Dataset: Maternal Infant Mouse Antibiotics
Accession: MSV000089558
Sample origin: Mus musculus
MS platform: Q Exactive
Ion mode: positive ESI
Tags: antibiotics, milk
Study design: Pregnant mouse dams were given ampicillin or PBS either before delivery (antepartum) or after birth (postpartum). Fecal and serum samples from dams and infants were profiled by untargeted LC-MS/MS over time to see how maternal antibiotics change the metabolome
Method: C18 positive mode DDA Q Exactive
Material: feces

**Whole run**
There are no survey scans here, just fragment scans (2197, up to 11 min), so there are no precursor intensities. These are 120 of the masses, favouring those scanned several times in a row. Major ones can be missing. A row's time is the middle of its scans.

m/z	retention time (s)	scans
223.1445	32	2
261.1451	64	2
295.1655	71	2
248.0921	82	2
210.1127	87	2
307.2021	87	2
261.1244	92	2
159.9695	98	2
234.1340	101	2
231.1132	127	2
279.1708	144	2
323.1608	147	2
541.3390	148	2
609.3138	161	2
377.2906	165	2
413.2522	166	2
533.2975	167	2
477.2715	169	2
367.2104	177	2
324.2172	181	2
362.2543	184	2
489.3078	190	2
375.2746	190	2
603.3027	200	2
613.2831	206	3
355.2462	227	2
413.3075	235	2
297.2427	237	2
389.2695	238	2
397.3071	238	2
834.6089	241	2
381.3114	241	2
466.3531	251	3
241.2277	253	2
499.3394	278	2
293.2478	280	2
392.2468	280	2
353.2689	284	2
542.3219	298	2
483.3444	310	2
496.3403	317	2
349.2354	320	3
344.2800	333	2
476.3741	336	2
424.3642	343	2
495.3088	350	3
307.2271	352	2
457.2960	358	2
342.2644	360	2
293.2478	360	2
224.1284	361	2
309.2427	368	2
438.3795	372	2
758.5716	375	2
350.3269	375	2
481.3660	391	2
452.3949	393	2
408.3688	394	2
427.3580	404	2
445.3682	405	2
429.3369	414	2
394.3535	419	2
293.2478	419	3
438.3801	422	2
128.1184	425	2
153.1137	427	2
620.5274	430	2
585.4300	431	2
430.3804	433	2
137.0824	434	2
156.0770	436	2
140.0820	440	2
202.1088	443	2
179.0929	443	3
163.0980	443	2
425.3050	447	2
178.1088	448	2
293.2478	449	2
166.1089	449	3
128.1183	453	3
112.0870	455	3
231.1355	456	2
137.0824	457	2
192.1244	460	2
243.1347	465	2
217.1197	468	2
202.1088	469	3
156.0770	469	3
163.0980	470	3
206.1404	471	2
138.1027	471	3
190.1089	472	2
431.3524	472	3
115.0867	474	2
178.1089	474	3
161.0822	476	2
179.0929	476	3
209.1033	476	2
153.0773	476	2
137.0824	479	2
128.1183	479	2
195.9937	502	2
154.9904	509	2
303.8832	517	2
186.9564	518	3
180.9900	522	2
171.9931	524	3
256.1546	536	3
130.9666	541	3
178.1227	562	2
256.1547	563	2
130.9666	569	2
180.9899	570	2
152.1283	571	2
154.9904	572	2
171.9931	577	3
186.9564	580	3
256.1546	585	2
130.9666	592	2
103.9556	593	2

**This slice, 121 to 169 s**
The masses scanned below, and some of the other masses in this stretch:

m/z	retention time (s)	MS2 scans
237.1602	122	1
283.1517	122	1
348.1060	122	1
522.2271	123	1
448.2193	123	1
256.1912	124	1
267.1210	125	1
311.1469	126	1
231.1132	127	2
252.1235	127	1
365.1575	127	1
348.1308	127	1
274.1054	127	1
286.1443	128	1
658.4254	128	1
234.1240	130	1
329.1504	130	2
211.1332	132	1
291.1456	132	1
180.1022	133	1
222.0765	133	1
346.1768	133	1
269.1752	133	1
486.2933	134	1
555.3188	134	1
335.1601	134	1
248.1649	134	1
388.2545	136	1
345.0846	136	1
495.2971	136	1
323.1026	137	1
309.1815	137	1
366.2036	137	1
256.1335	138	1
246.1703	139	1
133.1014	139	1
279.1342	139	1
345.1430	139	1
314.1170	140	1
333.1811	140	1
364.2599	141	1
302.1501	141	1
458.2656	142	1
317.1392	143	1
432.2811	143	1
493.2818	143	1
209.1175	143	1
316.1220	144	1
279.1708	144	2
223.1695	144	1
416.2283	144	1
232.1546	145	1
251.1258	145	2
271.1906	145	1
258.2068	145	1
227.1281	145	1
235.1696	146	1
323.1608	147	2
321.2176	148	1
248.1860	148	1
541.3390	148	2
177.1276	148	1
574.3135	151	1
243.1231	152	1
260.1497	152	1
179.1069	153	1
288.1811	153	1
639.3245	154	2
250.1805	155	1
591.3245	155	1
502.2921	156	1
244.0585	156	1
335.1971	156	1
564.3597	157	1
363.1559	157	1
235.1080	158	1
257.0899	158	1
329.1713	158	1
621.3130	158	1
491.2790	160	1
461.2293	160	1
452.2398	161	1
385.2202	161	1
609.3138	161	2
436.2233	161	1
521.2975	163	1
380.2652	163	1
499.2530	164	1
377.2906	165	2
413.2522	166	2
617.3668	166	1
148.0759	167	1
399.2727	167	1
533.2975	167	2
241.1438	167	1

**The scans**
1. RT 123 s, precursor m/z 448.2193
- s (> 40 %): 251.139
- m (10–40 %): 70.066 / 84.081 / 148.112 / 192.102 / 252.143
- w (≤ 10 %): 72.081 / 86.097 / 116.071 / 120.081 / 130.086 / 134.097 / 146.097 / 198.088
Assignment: By mass alone: 148.112 C10H14N+, 116.071 C5H10NO2+, 86.097 C5H12N+, 84.081 C5H10N+, 70.066 C4H8N+. Often a marker: 70.066 (proline immonium); isomers are possible.

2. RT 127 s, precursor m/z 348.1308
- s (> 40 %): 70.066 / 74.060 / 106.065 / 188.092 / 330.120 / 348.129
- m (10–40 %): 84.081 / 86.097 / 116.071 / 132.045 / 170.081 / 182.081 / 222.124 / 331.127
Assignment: Tentative composition C15H18N5O5+. Another ion of the same compound would help confirm this.

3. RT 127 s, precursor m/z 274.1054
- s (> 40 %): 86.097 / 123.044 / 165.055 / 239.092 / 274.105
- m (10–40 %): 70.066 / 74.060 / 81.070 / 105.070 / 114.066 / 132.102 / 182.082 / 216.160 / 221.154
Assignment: Ion C13H17NNaO4+, likely [M+Na]+ of C13H17NO4; structure open. Likely class: Carboxylic acids and derivatives. Another ion of the same compound would help confirm this.

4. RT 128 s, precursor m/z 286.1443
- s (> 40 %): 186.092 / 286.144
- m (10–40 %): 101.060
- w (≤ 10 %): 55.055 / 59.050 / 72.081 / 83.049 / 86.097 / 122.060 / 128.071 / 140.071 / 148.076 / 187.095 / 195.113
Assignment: Ion formula C17H20NO3+; adduct and structure open.

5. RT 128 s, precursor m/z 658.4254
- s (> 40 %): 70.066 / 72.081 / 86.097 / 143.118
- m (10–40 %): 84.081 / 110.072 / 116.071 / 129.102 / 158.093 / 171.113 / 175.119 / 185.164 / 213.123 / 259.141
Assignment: Peaks explained: 86.097 C5H12N+, 72.081 C4H10N+, 70.066 C4H8N+. Ion C29H56N9O8+, likely [M+H]+ of C29H55N9O8; structure open.

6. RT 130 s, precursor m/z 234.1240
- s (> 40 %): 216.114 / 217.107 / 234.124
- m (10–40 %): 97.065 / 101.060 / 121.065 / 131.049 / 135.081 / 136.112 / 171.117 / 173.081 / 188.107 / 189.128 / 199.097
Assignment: Precursor loses H2O to 216.114. By mass alone: 171.117 C13H15+, 136.112 C9H14N+, 121.065 C8H9O+, 101.060 C5H9O2+, 97.065 C6H9O+.

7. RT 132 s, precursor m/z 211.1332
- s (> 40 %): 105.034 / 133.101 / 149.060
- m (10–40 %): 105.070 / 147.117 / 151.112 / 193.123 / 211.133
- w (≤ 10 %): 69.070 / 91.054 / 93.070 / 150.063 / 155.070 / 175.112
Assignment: Fragments: 151.112 C10H15O+, 149.060 C9H9O2+, 133.101 C10H13+, 105.034 C7H5O+. Ion formula C12H19O3+; adduct and structure open.

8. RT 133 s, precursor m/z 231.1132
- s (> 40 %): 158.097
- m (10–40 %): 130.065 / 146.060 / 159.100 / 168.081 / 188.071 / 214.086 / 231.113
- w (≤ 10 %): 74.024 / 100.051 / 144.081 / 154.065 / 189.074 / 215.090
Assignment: Fragment formulas: 214.086 C13H12NO2+, 188.071 C11H10NO2+, 158.097 C11H12N+, 130.065 C9H8N+. [M+H]+, C13H14N2O2, CC1NC(C(=O)O)Cc2c1[nH]c1ccccc21, Tetrahydroharman-3-carboxylic acid [level 2]

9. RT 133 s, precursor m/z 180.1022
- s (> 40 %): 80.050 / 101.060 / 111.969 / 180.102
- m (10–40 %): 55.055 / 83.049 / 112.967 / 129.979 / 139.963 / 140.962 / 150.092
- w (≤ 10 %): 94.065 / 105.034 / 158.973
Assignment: Peaks explained: 150.092 C9H12NO+, 105.034 C7H5O+, 101.060 C5H9O2+, 83.049 C5H7O+, 80.050 C5H6N+, 55.055 C4H7+. Ion formula C10H14NO2+; adduct and structure open.
Possible structures for C10H14NO2 [M]+ (probability):
carboxybutylpyridinium, O=C(O)CCCC[n+]1ccccc1 (0.16)
none of these (0.84)

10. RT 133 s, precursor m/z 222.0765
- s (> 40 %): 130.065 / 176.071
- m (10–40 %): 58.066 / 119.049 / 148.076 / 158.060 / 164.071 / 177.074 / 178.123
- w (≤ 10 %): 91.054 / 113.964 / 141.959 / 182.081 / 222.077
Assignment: Assigned ions: 176.071 C10H10NO2+, 164.071 C9H10NO2+, 130.065 C9H8N+. Ion C11H12NO4+, likely [M+H]+ of C11H11NO4; structure open.

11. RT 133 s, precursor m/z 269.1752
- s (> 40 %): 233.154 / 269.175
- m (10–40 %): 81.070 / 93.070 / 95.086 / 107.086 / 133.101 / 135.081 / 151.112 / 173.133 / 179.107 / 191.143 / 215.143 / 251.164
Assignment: Ion formula C15H25O4+; adduct and structure open.

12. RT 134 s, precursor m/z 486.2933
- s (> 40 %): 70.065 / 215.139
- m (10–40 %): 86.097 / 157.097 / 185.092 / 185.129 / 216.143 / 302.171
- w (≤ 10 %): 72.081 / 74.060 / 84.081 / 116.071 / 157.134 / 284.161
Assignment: Fragments: 215.139 C10H19N2O3+, 70.065 C4H8N+. Ion C22H40N5O7+, likely [M+H]+ of C22H39N5O7; structure open. Likely class: Polypeptides.
Possible structures for C22H39N5O7 [M+H]+ (probability):
CC(C)CC(NC(=O)C(C)N)C(=O)NC(CO)C(=O)N1CCCC1C(=O)NC(C(=O)O)C(C)C (in silico) (0.06)
CC(C)CC(N)C(=O)NC(C)C(=O)NC(CO)C(=O)N1CCCC1C(=O)NC(C(=O)O)C(C)C (in silico) (0.06)
none of these (0.88)

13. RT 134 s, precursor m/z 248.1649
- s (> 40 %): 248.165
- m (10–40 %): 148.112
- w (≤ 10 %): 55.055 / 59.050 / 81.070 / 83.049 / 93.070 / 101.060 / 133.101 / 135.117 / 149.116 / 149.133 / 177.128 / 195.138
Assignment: Assigned ions: 148.112 C10H14N+, 101.060 C5H9O2+, 55.055 C4H7+. Ion formula C15H22NO2+; adduct and structure open.

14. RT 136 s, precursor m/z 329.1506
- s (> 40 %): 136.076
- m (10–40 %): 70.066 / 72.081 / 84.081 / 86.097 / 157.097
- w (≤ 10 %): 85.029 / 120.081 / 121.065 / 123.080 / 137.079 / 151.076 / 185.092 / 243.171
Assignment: Assigned product ions: 157.097 C7H13N2O2+, 136.076 C8H10NO+, 86.097 C5H12N+, 70.066 C4H8N+. Tentatively Tyr-Phe, NC(Cc1ccc(O)cc1)C(=O)NC(Cc1ccccc1)C(=O)O or a related isomer (C18H20N2O4, [M+H]+).
Possible structures for C18H20N2O4 [M+H]+ (probability):
Tyr-Phe, NC(Cc1ccc(O)cc1)C(=O)NC(Cc1ccccc1)C(=O)O (0.21)
none of these (0.79)

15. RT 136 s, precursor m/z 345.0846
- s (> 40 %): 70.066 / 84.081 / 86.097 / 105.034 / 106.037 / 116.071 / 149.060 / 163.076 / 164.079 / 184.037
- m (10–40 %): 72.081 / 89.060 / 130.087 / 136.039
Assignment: By mass alone: 116.071 C5H10NO2+, 86.097 C5H12N+, 84.081 C5H10N+, 72.081 C4H10N+, 70.066 C4H8N+. Often a marker: 86.097 (leucine or isoleucine immonium), 84.081 (lysine or pipecolate immonium), 70.066 (proline immonium); isomers are possible. Tentative formulas, best first: C13H18N2O7P+ 0.15.

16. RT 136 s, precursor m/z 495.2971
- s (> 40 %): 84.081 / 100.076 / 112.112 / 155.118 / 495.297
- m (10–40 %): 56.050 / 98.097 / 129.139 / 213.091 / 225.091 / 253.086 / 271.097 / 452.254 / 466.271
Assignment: Assigned product ions: 225.091 C15H13O2+, 155.118 C8H15N2O+, 112.112 C7H14N+, 100.076 C5H10NO+, 98.097 C6H12N+, 84.081 C5H10N+. Ion C28H39N4O4+, likely [M+H]+ of C28H38N4O4; structure open.
Possible structures for C28H38N4O4 [M+H]+ (probability):
O=C1CC2NCCCNCCCCN(CCCN1)C(=O)CCc1ccc(O)c(c1)Oc1ccc2cc1 (in silico) (0.17)
O=C1CC2NCCCNCCCCN(CCCN1)C(=O)C(Cc1ccc(O)cc1)c1cc2ccc1O (in silico) (0.03)
none of these (0.80)

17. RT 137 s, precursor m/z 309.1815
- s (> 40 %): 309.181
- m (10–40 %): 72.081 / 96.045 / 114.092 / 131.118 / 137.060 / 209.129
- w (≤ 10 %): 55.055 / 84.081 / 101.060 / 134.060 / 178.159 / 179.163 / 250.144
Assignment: Assigned product ions: 209.129 C11H17N2O2+, 131.118 C6H15N2O+, 114.092 C6H12NO+, 72.081 C4H10N+. Ion C16H25N2O4+, likely [M+H]+ of C16H24N2O4; structure open.
Possible structures for C16H24N2O4 [M+H]+ (probability):
COc1cc(CCC(=O)NCCCCNC(C)=O)ccc1O (in silico) (0.13)
none of these (0.87)

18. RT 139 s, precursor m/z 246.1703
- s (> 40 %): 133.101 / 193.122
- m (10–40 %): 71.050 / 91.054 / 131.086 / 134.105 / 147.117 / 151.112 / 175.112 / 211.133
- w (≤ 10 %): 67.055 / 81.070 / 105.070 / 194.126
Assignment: Fragment formulas: 193.122 C12H17O2+, 175.112 C12H15O+, 133.101 C10H13+. Ion formula C12H24NO4+; adduct and structure open.

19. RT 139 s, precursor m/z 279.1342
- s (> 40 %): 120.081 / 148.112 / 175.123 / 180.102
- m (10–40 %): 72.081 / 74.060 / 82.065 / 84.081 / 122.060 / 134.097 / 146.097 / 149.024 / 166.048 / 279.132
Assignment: Tentative composition C14H19N2O4+. Another ion of the same compound would help confirm this.

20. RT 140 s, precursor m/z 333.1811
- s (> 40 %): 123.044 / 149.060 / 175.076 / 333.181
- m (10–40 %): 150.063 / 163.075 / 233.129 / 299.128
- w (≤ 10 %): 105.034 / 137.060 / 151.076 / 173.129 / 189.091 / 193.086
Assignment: Tentative composition C18H25N2O4+.

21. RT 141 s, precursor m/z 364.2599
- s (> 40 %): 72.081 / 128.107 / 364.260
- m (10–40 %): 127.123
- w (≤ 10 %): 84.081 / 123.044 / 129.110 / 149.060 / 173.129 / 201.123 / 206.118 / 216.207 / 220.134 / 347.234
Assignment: Fragments: 128.107 C7H14NO+, 127.123 C7H15N2+, 72.081 C4H10N+. Ion C20H34N3O3+, likely [M+H]+ of C20H33N3O3; structure open.

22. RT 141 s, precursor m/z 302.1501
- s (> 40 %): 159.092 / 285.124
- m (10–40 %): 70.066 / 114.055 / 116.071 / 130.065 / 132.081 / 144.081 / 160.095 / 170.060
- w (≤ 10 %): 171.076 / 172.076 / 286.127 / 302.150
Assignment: Assigned ions: 285.124 C16H17N2O3+, 170.060 C11H8NO+, 159.092 C10H11N2+, 144.081 C10H10N+, 132.081 C9H10N+. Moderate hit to trp-pro, NC(Cc1c[nH]c2ccccc12)C(=O)N1CCCC1C(=O)O; C16H19N3O3 as [M+H]+. The formula is firmer than the structure.

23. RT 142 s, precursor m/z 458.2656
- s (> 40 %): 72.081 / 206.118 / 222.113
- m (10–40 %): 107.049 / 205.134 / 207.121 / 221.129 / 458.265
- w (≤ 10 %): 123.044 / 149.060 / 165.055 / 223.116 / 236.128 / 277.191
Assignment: Assigned product ions: 206.118 C12H16NO2+, 72.081 C4H10N+. Ion C25H36N3O5+, likely [M+H]+ of C25H35N3O5; structure open.
Possible structures for C25H35N3O5 [M+H]+ (probability):
NCCCCN(CCCNC(=O)CCc1ccc(O)cc1)C(=O)CCc1ccc(O)c(O)c1 (in silico) (0.10)
NCCCCN(CCCNC(=O)CCc1ccc(O)c(O)c1)C(=O)CCc1ccc(O)cc1 (in silico) (0.06)
none of these (0.84)

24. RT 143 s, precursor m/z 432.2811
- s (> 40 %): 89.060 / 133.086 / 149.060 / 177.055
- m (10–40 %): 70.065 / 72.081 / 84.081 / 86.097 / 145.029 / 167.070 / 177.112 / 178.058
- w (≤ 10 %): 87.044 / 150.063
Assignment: Fragments: 177.055 C10H9O3+, 89.060 C4H9O2+. Ion formula C18H42NO10+; adduct and structure open. Likely class: Organooxygen compounds.

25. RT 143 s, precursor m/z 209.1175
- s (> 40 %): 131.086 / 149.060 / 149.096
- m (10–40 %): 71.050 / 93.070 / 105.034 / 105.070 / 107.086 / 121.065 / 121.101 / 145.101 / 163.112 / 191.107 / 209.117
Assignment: Fragment formulas: 149.096 C10H13O+, 149.060 C9H9O2+, 131.086 C10H11+. Ion formula C12H17O3+; adduct and structure open.

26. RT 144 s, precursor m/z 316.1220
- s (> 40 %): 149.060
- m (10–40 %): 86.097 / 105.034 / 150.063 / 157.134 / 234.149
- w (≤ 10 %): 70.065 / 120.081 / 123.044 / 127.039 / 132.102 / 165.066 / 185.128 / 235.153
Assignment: By mass alone: 86.097 C5H12N+, 70.065 C4H8N+. Often a marker: 86.097 (leucine or isoleucine immonium); isomers are possible. Tentative formulas, best first: C17H19ClN3O+ 0.13.

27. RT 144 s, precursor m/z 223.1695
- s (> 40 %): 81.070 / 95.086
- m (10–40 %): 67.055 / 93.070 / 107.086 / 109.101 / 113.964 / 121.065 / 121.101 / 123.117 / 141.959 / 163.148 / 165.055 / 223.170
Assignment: Assigned ions: 95.086 C7H11+, 81.070 C6H9+. Ion formula C14H23O2+; adduct and structure open.

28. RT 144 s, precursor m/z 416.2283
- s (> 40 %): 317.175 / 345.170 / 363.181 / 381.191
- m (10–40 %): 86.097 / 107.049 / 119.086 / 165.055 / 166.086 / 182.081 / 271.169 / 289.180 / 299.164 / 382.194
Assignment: Ion formula C20H34NO8+; adduct and structure open.

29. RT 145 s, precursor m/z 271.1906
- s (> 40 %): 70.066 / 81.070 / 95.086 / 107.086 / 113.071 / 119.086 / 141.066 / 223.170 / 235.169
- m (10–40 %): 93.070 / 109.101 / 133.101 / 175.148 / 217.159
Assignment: Precursor loses 2 H2O to 235.169, 3 H2O to 217.159. By mass alone: 109.101 C8H13+, 107.086 C8H11+, 95.086 C7H11+, 81.070 C6H9+, 70.066 C4H8N+. Often a marker: 70.066 (proline immonium); isomers are possible.

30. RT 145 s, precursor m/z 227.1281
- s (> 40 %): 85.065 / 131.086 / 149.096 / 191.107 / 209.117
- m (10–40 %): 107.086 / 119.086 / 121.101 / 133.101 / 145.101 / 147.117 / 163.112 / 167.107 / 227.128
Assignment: Losses: H4O2 (two waters) to 191.107. Level 3: C12H18O4 | [M+H]+ | 12-hydroxyjasmonic acid or isomer | O=C(O)CC1CCC(=O)C1CC=CCCO

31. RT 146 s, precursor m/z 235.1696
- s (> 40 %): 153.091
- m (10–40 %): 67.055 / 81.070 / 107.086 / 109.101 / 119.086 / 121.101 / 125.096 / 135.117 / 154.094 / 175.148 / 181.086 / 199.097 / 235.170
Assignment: Assigned ions: 153.091 C9H13O2+, 109.101 C8H13+, 107.086 C8H11+. Ion formula C15H23O2+; adduct and structure open.

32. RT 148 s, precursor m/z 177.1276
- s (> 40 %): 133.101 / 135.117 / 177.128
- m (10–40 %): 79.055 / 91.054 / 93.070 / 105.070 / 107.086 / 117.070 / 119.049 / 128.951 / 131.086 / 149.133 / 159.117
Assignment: Fragment formulas: 135.117 C10H15+, 133.101 C10H13+. Ion formula C12H17O+; adduct and structure open.

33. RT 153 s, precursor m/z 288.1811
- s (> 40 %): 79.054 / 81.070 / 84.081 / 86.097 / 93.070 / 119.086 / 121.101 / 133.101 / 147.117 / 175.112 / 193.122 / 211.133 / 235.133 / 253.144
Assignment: Assigned product ions: 253.144 C14H21O4+, 235.133 C14H19O3+, 211.133 C12H19O3+, 81.070 C6H9+. Ion formula C14H26NO5+; adduct and structure open.

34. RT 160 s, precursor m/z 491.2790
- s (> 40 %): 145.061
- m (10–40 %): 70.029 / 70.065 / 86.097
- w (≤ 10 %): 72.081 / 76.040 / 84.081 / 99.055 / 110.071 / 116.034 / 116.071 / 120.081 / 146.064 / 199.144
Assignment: By mass alone: 145.061 C5H9N2O3+, 116.071 C5H10NO2+, 86.097 C5H12N+, 70.065 C4H8N+, 70.029 C3H4NO+.

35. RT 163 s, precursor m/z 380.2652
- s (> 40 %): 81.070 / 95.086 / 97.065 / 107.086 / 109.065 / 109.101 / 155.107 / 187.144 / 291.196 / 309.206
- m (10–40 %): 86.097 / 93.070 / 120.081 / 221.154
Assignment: Tentative composition C18H38NO7+. A better scan would help confirm this.

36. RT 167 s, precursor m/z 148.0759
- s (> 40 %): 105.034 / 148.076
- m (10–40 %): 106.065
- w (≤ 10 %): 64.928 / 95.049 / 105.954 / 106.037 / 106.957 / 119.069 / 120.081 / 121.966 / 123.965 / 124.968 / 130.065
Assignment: Precursor loses C2H2O to 106.065. Assigned ions: 106.065 C7H8N+, 105.034 C7H5O+. Ion C9H10NO+, likely [M+H]+ of C9H9NO; structure open.
Possible structures for C9H9NO [M+H]+ (probability):
O=C1CCc2ccccc2N1 (0.27)
none of these (0.73)

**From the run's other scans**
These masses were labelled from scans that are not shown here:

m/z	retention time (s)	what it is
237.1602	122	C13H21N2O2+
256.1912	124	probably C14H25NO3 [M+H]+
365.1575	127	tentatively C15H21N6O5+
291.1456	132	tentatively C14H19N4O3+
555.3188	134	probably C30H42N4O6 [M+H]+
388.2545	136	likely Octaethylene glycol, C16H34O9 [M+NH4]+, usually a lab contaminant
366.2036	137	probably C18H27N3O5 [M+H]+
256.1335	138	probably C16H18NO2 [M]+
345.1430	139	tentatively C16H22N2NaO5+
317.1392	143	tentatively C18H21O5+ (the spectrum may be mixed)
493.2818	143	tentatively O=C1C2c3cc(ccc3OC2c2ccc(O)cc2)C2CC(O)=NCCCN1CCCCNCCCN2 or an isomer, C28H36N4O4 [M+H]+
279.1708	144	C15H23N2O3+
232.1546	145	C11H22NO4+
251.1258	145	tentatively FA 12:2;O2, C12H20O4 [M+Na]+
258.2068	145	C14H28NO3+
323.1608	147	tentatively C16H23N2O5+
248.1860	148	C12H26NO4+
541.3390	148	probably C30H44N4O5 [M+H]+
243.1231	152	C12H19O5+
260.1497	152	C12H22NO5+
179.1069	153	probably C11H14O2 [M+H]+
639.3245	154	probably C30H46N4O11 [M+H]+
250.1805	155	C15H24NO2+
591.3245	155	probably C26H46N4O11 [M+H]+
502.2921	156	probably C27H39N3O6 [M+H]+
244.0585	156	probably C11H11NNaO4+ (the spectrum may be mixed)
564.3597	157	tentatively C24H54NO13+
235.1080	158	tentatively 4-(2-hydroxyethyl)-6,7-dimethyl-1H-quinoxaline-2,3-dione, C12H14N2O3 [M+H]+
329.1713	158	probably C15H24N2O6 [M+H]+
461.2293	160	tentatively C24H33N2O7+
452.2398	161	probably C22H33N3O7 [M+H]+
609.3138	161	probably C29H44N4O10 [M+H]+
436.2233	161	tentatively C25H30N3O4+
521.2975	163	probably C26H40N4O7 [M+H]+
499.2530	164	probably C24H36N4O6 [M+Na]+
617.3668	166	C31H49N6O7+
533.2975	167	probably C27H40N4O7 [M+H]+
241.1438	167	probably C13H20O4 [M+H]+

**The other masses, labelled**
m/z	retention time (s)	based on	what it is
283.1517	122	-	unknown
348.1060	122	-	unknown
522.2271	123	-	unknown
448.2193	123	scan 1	unknown
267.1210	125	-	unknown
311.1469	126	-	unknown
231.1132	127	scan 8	putatively Tetrahydroharman-3-carboxylic acid, C13H14N2O2 [M+H]+
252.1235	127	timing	probably [M+H]+ of the molecule that gives 274.1054 (C13H17NO4)
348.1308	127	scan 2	tentatively C15H18N5O5+
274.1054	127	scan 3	probably C13H17NO4 [M+Na]+
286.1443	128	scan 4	C17H20NO3+
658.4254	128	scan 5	probably C29H55N9O8 [M+H]+
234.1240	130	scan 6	unknown
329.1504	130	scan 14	tentatively Tyr-Phe or an isomer, C18H20N2O4 [M+H]+
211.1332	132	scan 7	C12H19O3+
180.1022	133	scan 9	C10H14NO2+
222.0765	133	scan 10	probably C11H11NO4 [M+H]+
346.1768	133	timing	probably [M+NH4]+ of the molecule that gives 329.1504 (tentatively Tyr-Phe or an isomer)
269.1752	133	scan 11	C15H25O4+
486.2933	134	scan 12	probably C22H39N5O7 [M+H]+
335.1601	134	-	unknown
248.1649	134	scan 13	C15H22NO2+
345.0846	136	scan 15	unknown
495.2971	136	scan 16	probably C28H38N4O4 [M+H]+
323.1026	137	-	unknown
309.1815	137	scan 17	probably C16H24N2O4 [M+H]+
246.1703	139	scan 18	C12H24NO4+
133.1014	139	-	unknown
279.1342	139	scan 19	tentatively C14H19N2O4+
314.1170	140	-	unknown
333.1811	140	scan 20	tentatively C18H25N2O4+
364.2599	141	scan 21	probably C20H33N3O3 [M+H]+
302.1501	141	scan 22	tentatively trp-pro or an isomer, C16H19N3O3 [M+H]+
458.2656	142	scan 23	probably C25H35N3O5 [M+H]+
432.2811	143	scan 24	C18H42NO10+
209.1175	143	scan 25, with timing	probably [M+H-H2O]+ of the molecule that gives 227.1281 (tentatively 12-hydroxyjasmonic acid or an isomer)
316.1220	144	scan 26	unknown
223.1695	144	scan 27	C14H23O2+
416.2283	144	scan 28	C20H34NO8+
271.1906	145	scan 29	unknown
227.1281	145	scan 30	tentatively 12-hydroxyjasmonic acid or an isomer, C12H18O4 [M+H]+
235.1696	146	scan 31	C15H23O2+
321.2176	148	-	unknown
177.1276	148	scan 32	C12H17O+
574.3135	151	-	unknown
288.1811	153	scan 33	C14H26NO5+
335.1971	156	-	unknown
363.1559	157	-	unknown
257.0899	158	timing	probably [M+Na]+ of the molecule that gives 235.1080 (C12H14N2O3)
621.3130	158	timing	probably [M+H-H2O]+ of the molecule that gives 639.3245 (C30H46N4O11)
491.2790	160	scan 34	unknown
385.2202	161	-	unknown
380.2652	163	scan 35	tentatively C18H38NO7+
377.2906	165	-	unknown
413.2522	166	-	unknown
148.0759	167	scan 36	probably C9H9NO [M+H]+
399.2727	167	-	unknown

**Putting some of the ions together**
- At 127 s, 2 masses probably come from one molecule, C13H17NO4: 274.1054 [M+Na]+ and 252.1235 [M+H]+.
- At 130 s, 2 masses probably come from one molecule, tentatively Tyr-Phe or an isomer (C18H20N2O4): 329.1504 [M+H]+ and 346.1768 [M+NH4]+.
- At 145 s, 2 masses probably come from one molecule, tentatively 12-hydroxyjasmonic acid or an isomer (C12H18O4): 227.1281 [M+H]+ and 209.1175 [M+H-H2O]+.
- At 154 s, 2 masses probably come from one molecule, C30H46N4O11: 639.3245 [M+H]+ and 621.3130 [M+H-H2O]+.
- At 158 s, 2 masses probably come from one molecule, tentatively 4-(2-hydroxyethyl)-6,7-dimethyl-1H-quinoxaline-2,3-dione (C12H14N2O3): 235.1080 [M+H]+ and 257.0899 [M+Na]+.